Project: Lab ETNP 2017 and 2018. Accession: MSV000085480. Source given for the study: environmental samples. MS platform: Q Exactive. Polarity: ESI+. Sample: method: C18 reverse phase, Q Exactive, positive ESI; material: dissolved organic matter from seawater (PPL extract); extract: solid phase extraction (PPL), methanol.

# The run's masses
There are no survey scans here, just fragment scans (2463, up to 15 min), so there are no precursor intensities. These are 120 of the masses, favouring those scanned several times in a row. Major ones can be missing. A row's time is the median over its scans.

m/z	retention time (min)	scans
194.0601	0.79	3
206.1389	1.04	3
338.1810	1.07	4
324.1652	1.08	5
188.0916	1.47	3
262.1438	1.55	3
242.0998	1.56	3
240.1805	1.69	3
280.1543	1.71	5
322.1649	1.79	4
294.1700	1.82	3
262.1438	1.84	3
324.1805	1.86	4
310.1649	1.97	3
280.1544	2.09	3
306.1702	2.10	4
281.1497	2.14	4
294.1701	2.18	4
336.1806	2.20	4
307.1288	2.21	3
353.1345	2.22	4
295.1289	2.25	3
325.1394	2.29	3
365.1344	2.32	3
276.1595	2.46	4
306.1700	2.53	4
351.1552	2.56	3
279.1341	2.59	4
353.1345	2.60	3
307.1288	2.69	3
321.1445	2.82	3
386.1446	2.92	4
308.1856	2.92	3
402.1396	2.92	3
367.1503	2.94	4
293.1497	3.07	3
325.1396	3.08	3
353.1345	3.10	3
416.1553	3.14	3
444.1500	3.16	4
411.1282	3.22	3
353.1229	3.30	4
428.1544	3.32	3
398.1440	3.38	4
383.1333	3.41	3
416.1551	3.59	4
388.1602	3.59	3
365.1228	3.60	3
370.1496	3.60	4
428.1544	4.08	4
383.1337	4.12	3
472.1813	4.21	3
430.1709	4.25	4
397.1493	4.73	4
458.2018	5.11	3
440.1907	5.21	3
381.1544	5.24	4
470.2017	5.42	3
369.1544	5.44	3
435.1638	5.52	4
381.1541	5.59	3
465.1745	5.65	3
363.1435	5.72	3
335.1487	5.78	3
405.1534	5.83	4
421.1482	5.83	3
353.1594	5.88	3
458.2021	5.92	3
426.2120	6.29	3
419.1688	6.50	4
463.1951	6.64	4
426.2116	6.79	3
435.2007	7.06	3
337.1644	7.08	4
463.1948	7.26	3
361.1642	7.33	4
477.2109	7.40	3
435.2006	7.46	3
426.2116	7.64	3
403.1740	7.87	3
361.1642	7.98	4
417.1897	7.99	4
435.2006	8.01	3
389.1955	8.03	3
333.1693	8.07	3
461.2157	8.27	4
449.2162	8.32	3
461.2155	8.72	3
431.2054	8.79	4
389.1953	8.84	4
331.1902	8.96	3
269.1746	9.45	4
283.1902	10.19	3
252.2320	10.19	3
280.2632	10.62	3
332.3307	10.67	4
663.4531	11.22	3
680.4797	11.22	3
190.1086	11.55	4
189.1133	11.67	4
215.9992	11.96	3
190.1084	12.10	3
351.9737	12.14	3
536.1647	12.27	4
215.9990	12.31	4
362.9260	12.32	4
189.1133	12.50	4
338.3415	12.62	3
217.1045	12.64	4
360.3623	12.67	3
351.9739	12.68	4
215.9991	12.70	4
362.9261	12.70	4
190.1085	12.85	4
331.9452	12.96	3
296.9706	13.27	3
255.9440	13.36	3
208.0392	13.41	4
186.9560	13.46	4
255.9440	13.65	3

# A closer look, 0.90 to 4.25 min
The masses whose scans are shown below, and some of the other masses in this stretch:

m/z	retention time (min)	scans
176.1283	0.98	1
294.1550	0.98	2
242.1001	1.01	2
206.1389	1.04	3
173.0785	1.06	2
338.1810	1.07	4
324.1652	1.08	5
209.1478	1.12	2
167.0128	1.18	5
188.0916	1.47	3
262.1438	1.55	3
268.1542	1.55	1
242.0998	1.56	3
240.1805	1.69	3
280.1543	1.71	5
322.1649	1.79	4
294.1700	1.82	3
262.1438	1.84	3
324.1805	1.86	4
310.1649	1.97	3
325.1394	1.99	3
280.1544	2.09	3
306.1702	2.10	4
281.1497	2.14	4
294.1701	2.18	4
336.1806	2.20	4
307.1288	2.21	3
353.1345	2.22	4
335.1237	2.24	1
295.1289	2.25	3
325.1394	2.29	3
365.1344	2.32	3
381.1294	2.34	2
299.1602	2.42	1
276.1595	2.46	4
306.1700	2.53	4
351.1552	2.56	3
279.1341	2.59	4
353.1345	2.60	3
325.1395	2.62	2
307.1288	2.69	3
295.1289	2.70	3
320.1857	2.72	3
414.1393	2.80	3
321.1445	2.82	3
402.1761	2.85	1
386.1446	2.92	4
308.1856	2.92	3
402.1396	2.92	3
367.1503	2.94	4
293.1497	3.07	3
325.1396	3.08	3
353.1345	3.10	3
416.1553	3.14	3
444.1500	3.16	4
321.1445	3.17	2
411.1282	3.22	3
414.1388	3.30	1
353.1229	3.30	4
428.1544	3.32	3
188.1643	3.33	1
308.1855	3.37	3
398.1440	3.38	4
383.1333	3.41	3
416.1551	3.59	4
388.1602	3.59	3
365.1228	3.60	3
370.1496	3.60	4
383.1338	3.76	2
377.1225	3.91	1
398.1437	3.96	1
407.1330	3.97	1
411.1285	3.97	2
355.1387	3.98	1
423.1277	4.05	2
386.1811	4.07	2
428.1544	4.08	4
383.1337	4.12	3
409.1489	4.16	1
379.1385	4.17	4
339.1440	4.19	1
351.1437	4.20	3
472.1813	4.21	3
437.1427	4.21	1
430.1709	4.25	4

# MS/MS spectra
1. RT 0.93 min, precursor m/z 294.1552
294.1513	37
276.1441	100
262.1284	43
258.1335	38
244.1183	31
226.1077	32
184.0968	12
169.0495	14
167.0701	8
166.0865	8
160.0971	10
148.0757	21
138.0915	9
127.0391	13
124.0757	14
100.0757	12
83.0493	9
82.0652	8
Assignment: Best ion formula, uncertain: C12H24NO7+. Estimated probability 0.57.
Assigned peaks:
m/z 294.1513 C12H24NO7+ precursor
m/z 276.1441 C12H22NO6+
m/z 262.1284 C11H20NO6+
m/z 258.1335 C12H20NO5+
m/z 244.1183 C11H18NO5+
m/z 226.1077 C11H16NO4+
m/z 184.0968 C9H14NO3+
m/z 167.0701 C9H11O3+
m/z 166.0865 C9H12NO2+
m/z 160.0971 C7H14NO3+
m/z 148.0757 C9H10NO+
m/z 138.0915 C8H12NO+
m/z 127.0391 C6H7O3+
m/z 124.0757 C7H10NO+
m/z 100.0757 C5H10NO+
m/z 83.0493 C5H7O+
m/z 82.0652 C5H8N+
Candidates for C12H23NO7 [M+H]+, with the chance of each:
COC1OC(CO)C(O)C(O)C1CC1NCC(O)C1O 13%
none of these 87%

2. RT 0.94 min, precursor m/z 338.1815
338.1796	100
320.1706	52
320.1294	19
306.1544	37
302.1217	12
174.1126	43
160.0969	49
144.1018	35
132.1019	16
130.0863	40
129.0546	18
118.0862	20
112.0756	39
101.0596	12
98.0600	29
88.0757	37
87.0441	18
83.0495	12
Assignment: Likely formula C14H27NO8 ([M+H]+, ion C14H28NO8+). Estimated probability 0.87.
Assigned peaks:
m/z 338.1796 C14H28NO8+ precursor
m/z 320.1706 C14H26NO7+
m/z 306.1544 C13H24NO7+
m/z 174.1126 C8H16NO3+
m/z 160.0969 C7H14NO3+
m/z 144.1018 C7H14NO2+
m/z 132.1019 C6H14NO2+
m/z 130.0863 C6H12NO2+
m/z 129.0546 C6H9O3+
m/z 118.0862 C5H12NO2+
m/z 112.0756 C6H10NO+
m/z 101.0596 C5H9O2+
m/z 98.0600 C5H8NO+
m/z 88.0757 C4H10NO+
m/z 87.0441 C4H7O2+
m/z 83.0495 C5H7O+

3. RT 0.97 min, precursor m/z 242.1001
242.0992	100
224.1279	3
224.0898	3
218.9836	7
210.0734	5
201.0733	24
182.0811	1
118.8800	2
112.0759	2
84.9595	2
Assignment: Best ion formula, uncertain: C9H17NNaO5+. This scan alone may not settle the call. Estimated probability 0.73.
Assigned peaks:
m/z 242.0992 C9H17NNaO5+ precursor
m/z 224.0898 C9H15NNaO4+
m/z 210.0734 C8H13NNaO4+
m/z 201.0733 C7H14NaO5+
m/z 182.0811 C9H12NO3+
m/z 112.0759 C6H10NO+

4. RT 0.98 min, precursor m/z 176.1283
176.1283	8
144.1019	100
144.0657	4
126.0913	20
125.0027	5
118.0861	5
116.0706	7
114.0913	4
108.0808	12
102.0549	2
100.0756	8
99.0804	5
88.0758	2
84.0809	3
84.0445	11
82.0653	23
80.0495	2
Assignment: Likely formula C8H17NO3 ([M+H]+, ion C8H18NO3+). Estimated probability 0.96.
Assigned peaks:
m/z 176.1283 C8H18NO3+ precursor
m/z 144.1019 C7H14NO2+
m/z 126.0913 C7H12NO+
m/z 118.0861 C5H12NO2+
m/z 116.0706 C5H10NO2+
m/z 114.0913 C6H12NO+
m/z 108.0808 C7H10N+
m/z 100.0756 C5H10NO+
m/z 99.0804 C6H11O+
m/z 84.0445 C4H6NO+
m/z 82.0653 C5H8N+

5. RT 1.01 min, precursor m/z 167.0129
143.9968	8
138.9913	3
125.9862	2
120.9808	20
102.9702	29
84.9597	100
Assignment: Likely inorganic or metal-containing ion. Estimated probability 0.80.

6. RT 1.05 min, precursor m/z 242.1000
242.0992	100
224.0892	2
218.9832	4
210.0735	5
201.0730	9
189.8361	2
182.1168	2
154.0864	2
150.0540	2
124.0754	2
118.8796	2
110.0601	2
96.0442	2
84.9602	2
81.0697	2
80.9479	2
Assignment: Likely formula C9H17NO5 ([M+Na]+, ion C9H17NNaO5+). Estimated probability 0.92. Likely class: Organooxygen compounds. Another ion of the same compound would help confirm this.
Assigned peaks:
m/z 242.0992 C9H17NNaO5+ precursor
m/z 224.0892 C9H15NNaO4+
m/z 210.0735 C8H13NNaO4+
m/z 201.0730 C7H14NaO5+
m/z 154.0864 C8H12NO2+
m/z 150.0540 C8H8NO2+
m/z 124.0754 C7H10NO+
m/z 110.0601 C6H8NO+
m/z 96.0442 C5H6NO+
m/z 81.0697 C6H9+

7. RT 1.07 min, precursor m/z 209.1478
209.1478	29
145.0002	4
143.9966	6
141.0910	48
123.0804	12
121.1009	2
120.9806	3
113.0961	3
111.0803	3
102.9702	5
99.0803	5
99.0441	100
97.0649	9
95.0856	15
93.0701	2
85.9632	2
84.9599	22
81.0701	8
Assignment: No confident formula. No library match.

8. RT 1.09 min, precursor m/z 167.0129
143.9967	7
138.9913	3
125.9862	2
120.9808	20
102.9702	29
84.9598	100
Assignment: Likely inorganic or metal-containing ion. Estimated probability 0.80.

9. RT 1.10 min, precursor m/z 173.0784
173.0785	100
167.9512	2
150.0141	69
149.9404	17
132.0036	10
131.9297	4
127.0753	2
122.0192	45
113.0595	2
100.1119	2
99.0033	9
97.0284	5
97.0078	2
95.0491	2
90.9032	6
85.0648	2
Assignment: Best ion formula, uncertain: C6H14NaO4+. This scan alone may not settle the call. Some main peaks are unassigned, so the spectrum may be mixed.

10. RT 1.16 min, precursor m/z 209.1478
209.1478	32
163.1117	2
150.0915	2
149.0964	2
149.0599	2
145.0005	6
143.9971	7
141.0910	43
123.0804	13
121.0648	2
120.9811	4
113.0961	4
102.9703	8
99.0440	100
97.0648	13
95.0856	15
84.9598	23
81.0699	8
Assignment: No confident formula. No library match.

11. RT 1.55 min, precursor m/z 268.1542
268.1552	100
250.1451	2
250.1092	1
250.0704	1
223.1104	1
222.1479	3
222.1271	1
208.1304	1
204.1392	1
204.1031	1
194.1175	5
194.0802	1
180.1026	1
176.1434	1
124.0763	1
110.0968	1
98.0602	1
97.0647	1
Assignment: The ion is C14H22NO4+. Estimated probability 0.93.
Assigned peaks:
m/z 268.1552 C14H22NO4+ precursor
m/z 222.1479 C13H20NO2+
m/z 204.1392 C13H18NO+
m/z 194.1175 C11H16NO2+
m/z 180.1026 C10H14NO2+
m/z 176.1434 C12H18N+
m/z 124.0763 C7H10NO+
m/z 110.0968 C7H12N+
m/z 98.0602 C5H8NO+
m/z 97.0647 C6H9O+

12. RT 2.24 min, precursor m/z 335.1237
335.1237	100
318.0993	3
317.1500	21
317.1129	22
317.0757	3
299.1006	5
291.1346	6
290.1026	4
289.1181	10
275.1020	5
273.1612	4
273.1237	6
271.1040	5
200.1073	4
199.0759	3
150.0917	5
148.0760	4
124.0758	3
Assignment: The ion is C16H19N2O6+. Estimated probability 0.96.
Assigned peaks:
m/z 335.1237 C16H19N2O6+ precursor
m/z 317.1129 C16H17N2O5+
m/z 291.1346 C15H19N2O4+
m/z 290.1026 C15H16NO5+
m/z 289.1181 C15H17N2O4+
m/z 275.1020 C14H15N2O4+
m/z 273.1237 C15H17N2O3+
m/z 271.1040 C12H17NO6+•
m/z 200.1073 C13H14NO+
m/z 199.0759 C13H11O2+
m/z 150.0917 C9H12NO+
m/z 148.0760 C9H10NO+
m/z 124.0758 C7H10NO+

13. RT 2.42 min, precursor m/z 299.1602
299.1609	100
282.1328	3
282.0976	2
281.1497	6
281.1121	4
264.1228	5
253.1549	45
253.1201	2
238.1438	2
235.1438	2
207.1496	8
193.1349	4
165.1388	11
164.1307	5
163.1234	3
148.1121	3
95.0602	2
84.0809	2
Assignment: The ion is C14H23N2O5+. Estimated probability 0.99.
Assigned peaks:
m/z 299.1609 C14H23N2O5+ precursor
m/z 282.1328 C14H20NO5+
m/z 281.1497 C14H21N2O4+
m/z 264.1228 C14H18NO4+
m/z 253.1549 C13H21N2O3+
m/z 238.1438 C13H20NO3+
m/z 235.1438 C13H19N2O2+
m/z 207.1496 C12H19N2O+
m/z 165.1388 C10H17N2+
m/z 164.1307 C10H16N2+•
m/z 163.1234 C10H15N2+
m/z 148.1121 C10H14N+
m/z 95.0602 C5H7N2+
m/z 84.0809 C5H10N+

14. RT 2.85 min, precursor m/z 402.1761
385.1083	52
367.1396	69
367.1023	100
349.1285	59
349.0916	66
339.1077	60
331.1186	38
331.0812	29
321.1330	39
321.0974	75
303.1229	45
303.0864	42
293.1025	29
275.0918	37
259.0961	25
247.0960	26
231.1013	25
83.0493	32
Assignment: Likely formula C18H24O9 ([M+NH4]+, ion C18H28NO9+). Estimated probability 0.97.
Assigned peaks:
m/z 367.1396 C18H23O8+
m/z 349.1285 C18H21O7+
m/z 339.1077 C16H19O8+
m/z 331.1186 C18H19O6+
m/z 321.1330 C17H21O6+
m/z 321.0974 C16H17O7+
m/z 303.1229 C17H19O5+
m/z 303.0864 C16H15O6+
m/z 293.1025 C15H17O6+
m/z 275.0918 C15H15O5+
m/z 259.0961 C15H15O4+
m/z 83.0493 C5H7O+

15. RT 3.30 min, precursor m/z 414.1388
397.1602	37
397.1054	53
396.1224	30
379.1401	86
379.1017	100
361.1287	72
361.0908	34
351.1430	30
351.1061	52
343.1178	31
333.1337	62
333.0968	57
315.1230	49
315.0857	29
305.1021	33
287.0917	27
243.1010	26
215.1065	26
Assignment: The ion is C18H24NO10+. Estimated probability 0.96.
Assigned peaks:
m/z 379.1017 C18H19O9+
m/z 361.0908 C18H17O8+
m/z 333.0968 C17H17O7+
m/z 315.0857 C17H15O6+
m/z 305.1021 C16H17O6+
m/z 287.0917 C16H15O5+
m/z 243.1010 C15H15O3+
m/z 215.1065 C14H15O2+

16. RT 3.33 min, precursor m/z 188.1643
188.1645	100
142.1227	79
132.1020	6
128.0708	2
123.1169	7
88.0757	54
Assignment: The ion is C10H22NO2+. Estimated probability 1.00.
Assigned peaks:
m/z 188.1645 C10H22NO2+ precursor
m/z 142.1227 C8H16NO+
m/z 132.1020 C6H14NO2+
m/z 123.1169 C9H15+
m/z 88.0757 C4H10NO+

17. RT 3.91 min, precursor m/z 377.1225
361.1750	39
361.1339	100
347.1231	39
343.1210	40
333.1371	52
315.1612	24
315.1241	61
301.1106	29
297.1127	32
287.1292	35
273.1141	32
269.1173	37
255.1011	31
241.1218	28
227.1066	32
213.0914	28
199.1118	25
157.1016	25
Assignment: Best ion formula, uncertain: C19H21O8+. Another ion of the same compound would help confirm this.

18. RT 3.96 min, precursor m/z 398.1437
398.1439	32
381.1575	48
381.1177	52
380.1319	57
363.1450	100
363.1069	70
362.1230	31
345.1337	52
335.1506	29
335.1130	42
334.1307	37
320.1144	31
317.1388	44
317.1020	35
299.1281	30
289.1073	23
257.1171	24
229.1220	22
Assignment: Best ion formula, uncertain: C18H24NO9+.

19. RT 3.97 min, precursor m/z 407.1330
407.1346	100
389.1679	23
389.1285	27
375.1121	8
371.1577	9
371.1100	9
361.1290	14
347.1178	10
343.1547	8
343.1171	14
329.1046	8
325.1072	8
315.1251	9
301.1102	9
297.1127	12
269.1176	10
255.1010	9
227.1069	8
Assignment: Best ion formula, uncertain: C20H23O9+. Another ion of the same compound would help confirm this. Estimated probability 0.78.
Assigned peaks:
m/z 407.1346 C20H23O9+ precursor
m/z 361.1290 C19H21O7+
m/z 343.1171 C19H19O6+
m/z 325.1072 C19H17O5+
m/z 297.1127 C18H17O4+
m/z 269.1176 C17H17O3+
m/z 255.1010 C16H15O3+
m/z 227.1069 C15H15O2+

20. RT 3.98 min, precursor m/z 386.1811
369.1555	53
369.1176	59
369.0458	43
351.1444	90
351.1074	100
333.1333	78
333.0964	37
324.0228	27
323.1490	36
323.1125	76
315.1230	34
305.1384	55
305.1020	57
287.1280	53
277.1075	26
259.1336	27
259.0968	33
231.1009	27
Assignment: Likely formula C18H24O8 ([M+NH4]+, ion C18H28NO8+). Estimated probability 0.97.
Assigned peaks:
m/z 351.1444 C18H23O7+
m/z 333.1333 C18H21O6+
m/z 323.1490 C17H23O6+
m/z 323.1125 C16H19O7+
m/z 315.1230 C18H19O5+
m/z 305.1384 C17H21O5+
m/z 305.1020 C16H17O6+
m/z 287.1280 C17H19O4+
m/z 277.1075 C15H17O5+
m/z 259.1336 C16H19O3+
m/z 259.0968 C15H15O4+

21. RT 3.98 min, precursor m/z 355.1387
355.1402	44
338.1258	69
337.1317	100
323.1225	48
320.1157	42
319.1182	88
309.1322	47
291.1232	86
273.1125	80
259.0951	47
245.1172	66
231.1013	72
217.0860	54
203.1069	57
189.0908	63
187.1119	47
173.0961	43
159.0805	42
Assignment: Likely formula C17H22O8 ([M+H]+, ion C17H23O8+). Estimated probability 0.93.
Assigned peaks:
m/z 355.1402 C17H23O8+ precursor
m/z 319.1182 C17H19O6+
m/z 291.1232 C16H19O5+
m/z 273.1125 C16H17O4+
m/z 245.1172 C15H17O3+
m/z 231.1013 C14H15O3+
m/z 217.0860 C13H13O3+
m/z 203.1069 C13H15O2+
m/z 189.0908 C12H13O2+
m/z 187.1119 C13H15O+
m/z 173.0961 C12H13O+
m/z 159.0805 C11H11O+

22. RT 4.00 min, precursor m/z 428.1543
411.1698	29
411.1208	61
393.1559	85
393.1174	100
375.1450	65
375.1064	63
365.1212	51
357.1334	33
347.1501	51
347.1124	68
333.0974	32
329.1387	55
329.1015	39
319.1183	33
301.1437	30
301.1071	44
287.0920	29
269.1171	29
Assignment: Likely formula C19H22O10 ([M+NH4]+, ion C19H26NO10+). Estimated probability 0.87.
Assigned peaks:
m/z 393.1174 C19H21O9+
m/z 375.1064 C19H19O8+
m/z 347.1124 C18H19O7+
m/z 333.0974 C17H17O7+
m/z 329.1015 C18H17O6+
m/z 319.1183 C17H19O6+
m/z 301.1437 C18H21O4+
m/z 301.1071 C17H17O5+
m/z 287.0920 C16H15O5+
m/z 269.1171 C17H17O3+

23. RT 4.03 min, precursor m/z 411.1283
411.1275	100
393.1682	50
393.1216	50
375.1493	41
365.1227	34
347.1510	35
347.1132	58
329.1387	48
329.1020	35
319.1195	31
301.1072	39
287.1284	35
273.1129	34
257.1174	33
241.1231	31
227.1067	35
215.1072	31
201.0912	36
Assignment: Best ion formula, uncertain: C19H23O10+. Estimated probability 0.88.
Assigned peaks:
m/z 411.1275 C19H23O10+ precursor
m/z 365.1227 C18H21O8+
m/z 347.1132 C18H19O7+
m/z 329.1020 C18H17O6+
m/z 301.1072 C17H17O5+
m/z 287.1284 C17H19O4+
m/z 273.1129 C16H17O4+
m/z 257.1174 C16H17O3+
m/z 241.1231 C16H17O2+
m/z 227.1067 C15H15O2+
m/z 215.1072 C14H15O2+
m/z 201.0912 C13H13O2+

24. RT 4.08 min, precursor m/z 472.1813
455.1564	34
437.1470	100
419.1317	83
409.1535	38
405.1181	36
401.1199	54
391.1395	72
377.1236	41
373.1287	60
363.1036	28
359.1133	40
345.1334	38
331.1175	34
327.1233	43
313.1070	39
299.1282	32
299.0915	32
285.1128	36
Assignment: Likely formula C21H26O11 ([M+NH4]+, ion C21H30NO11+). Estimated probability 0.96.
Assigned peaks:
m/z 405.1181 C20H21O9+
m/z 391.1395 C20H23O8+
m/z 377.1236 C19H21O8+
m/z 373.1287 C20H21O7+
m/z 359.1133 C19H19O7+
m/z 345.1334 C19H21O6+
m/z 331.1175 C18H19O6+
m/z 327.1233 C19H19O5+
m/z 313.1070 C18H17O5+
m/z 299.1282 C18H19O4+

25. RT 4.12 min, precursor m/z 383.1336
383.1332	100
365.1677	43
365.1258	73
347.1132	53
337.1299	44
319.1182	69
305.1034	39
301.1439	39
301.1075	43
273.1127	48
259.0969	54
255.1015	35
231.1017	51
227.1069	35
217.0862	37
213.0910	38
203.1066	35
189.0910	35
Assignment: Likely formula C18H22O9 ([M+H]+, ion C18H23O9+). Estimated probability 0.86.
Assigned peaks:
m/z 383.1332 C18H23O9+ precursor
m/z 347.1132 C18H19O7+
m/z 319.1182 C17H19O6+
m/z 301.1075 C17H17O5+
m/z 273.1127 C16H17O4+
m/z 259.0969 C15H15O4+
m/z 255.1015 C16H15O3+
m/z 231.1017 C14H15O3+
m/z 227.1069 C15H15O2+
m/z 217.0862 C13H13O3+
m/z 213.0910 C14H13O2+
m/z 203.1066 C13H15O2+
m/z 189.0910 C12H13O2+

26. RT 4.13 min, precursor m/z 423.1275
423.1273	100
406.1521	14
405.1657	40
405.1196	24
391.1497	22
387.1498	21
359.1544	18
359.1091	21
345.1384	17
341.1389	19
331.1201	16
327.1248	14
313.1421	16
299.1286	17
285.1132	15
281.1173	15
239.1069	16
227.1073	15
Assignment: Best ion formula, uncertain: C20H23O10+. This scan alone may not settle the call.

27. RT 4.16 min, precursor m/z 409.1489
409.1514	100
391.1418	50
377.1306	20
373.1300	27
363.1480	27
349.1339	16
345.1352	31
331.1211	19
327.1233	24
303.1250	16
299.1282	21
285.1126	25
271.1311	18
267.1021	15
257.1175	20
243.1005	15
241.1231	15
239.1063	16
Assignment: The ion is C20H25O9+. Estimated probability 1.00.
Assigned peaks:
m/z 409.1514 C20H25O9+ precursor
m/z 327.1233 C19H19O5+
m/z 299.1282 C18H19O4+
m/z 285.1126 C17H17O4+
m/z 267.1021 C17H15O3+
m/z 257.1175 C16H17O3+
m/z 241.1231 C16H17O2+
m/z 239.1063 C16H15O2+

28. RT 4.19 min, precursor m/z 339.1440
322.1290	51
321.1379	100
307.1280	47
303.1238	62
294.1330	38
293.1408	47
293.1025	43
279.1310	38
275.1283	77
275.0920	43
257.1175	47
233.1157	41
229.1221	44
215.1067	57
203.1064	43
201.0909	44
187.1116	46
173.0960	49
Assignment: Losses from the precursor: 2 H2O to 303.1238, C2H6O to 293.1025, CH2O2 + H2O to 275.1283. No confident formula. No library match.

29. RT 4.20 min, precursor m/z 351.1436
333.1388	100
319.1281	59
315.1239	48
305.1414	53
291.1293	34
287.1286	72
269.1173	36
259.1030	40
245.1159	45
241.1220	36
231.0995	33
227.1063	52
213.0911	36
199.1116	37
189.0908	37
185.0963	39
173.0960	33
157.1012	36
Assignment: Losses from the precursor: CH2O2 + H2O to 287.1286, C6H10O5 to 189.0908. Small ions: 157.1012 C12H13+. No confident formula. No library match.

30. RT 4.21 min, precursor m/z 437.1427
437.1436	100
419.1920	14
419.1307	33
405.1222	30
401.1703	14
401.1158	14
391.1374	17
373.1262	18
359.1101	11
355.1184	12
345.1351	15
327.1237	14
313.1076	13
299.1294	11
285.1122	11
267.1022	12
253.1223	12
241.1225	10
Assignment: Comes out with scan 24, and the two masses fit one molecule, C21H26O11, as [M+NH4]+ there and [M+H-H2O]+ here. The ion is then C21H25O10+.
Assigned peaks:
m/z 437.1436 C21H25O10+ precursor
m/z 355.1184 C20H19O6+
m/z 313.1076 C18H17O5+
m/z 285.1122 C17H17O4+
m/z 267.1022 C17H15O3+
m/z 253.1223 C17H17O2+
m/z 241.1225 C16H17O2+

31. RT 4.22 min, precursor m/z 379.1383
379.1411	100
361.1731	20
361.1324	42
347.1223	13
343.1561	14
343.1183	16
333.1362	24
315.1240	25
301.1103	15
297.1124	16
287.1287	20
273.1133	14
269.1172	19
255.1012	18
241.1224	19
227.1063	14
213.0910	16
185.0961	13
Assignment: Losses from the precursor: 2 H2O to 343.1183. No confident formula. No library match.

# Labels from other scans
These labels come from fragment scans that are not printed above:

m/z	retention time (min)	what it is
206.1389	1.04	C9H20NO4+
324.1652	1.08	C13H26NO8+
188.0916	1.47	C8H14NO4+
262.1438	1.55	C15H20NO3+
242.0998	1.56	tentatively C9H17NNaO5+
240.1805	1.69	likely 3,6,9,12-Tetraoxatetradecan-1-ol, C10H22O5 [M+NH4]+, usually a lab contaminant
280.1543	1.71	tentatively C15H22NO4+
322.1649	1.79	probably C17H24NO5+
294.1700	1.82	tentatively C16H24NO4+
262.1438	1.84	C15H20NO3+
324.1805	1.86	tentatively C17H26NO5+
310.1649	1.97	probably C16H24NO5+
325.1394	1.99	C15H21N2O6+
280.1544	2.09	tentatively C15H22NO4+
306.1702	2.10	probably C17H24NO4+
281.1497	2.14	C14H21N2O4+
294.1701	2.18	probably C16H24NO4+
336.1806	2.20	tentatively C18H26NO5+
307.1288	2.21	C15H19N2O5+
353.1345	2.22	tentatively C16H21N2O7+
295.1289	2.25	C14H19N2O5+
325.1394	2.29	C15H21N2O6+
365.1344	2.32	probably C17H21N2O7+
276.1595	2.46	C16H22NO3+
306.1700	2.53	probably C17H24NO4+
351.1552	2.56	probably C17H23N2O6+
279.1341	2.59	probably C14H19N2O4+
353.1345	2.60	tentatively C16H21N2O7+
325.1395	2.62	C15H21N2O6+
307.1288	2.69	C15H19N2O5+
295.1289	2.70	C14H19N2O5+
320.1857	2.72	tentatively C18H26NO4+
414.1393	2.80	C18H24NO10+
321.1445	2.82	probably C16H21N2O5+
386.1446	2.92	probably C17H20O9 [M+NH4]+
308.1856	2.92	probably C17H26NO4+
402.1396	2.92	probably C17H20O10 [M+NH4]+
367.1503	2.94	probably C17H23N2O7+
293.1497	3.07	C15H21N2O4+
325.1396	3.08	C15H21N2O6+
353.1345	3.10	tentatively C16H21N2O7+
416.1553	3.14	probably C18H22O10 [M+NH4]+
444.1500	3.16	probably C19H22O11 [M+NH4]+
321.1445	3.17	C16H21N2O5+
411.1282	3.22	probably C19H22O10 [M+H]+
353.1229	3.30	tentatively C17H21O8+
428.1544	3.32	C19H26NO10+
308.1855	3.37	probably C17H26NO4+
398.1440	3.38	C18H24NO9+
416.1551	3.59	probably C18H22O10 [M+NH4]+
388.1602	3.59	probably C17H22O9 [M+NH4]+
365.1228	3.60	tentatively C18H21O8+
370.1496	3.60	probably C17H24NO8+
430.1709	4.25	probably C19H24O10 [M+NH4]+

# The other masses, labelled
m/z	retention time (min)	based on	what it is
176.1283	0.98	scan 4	probably C8H17NO3 [M+H]+
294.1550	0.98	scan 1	tentatively C12H24NO7+
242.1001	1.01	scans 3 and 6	probably C9H17NO5 [M+Na]+
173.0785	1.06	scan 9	tentatively C6H14NaO4+ (the spectrum may be mixed)
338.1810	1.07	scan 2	probably C14H27NO8 [M+H]+
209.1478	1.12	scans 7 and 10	no label
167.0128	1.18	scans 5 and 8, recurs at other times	probably an inorganic or metal-containing ion (perhaps background, or a peak's tail)
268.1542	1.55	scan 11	C14H22NO4+
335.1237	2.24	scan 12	C16H19N2O6+
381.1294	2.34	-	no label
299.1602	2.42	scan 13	C14H23N2O5+
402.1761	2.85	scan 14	probably C18H24O9 [M+NH4]+
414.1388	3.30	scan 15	C18H24NO10+
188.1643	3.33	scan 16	C10H22NO2+
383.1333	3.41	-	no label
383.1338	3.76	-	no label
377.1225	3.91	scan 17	tentatively C19H21O8+
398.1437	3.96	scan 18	tentatively C18H24NO9+
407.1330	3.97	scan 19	tentatively C20H23O9+
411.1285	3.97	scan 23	tentatively C19H23O10+
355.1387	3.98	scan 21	probably C17H22O8 [M+H]+
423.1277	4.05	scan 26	tentatively C20H23O10+
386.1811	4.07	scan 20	probably C18H24O8 [M+NH4]+
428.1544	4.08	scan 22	probably C19H22O10 [M+NH4]+
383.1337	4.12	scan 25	probably C18H22O9 [M+H]+
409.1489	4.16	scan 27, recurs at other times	C20H25O9+ (perhaps background, or a peak's tail)
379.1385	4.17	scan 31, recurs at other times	no label (perhaps background, or a peak's tail)
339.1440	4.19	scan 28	no label
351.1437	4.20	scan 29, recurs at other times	no label (perhaps background, or a peak's tail)
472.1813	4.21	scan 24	probably C21H26O11 [M+NH4]+
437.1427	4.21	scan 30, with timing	probably [M+H-H2O]+ of the molecule that gives 472.1813 (C21H26O11)

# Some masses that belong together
- At 4.21 min, 2 masses probably come from one molecule, C21H26O11: 472.1813 [M+NH4]+ and 437.1427 [M+H-H2O]+.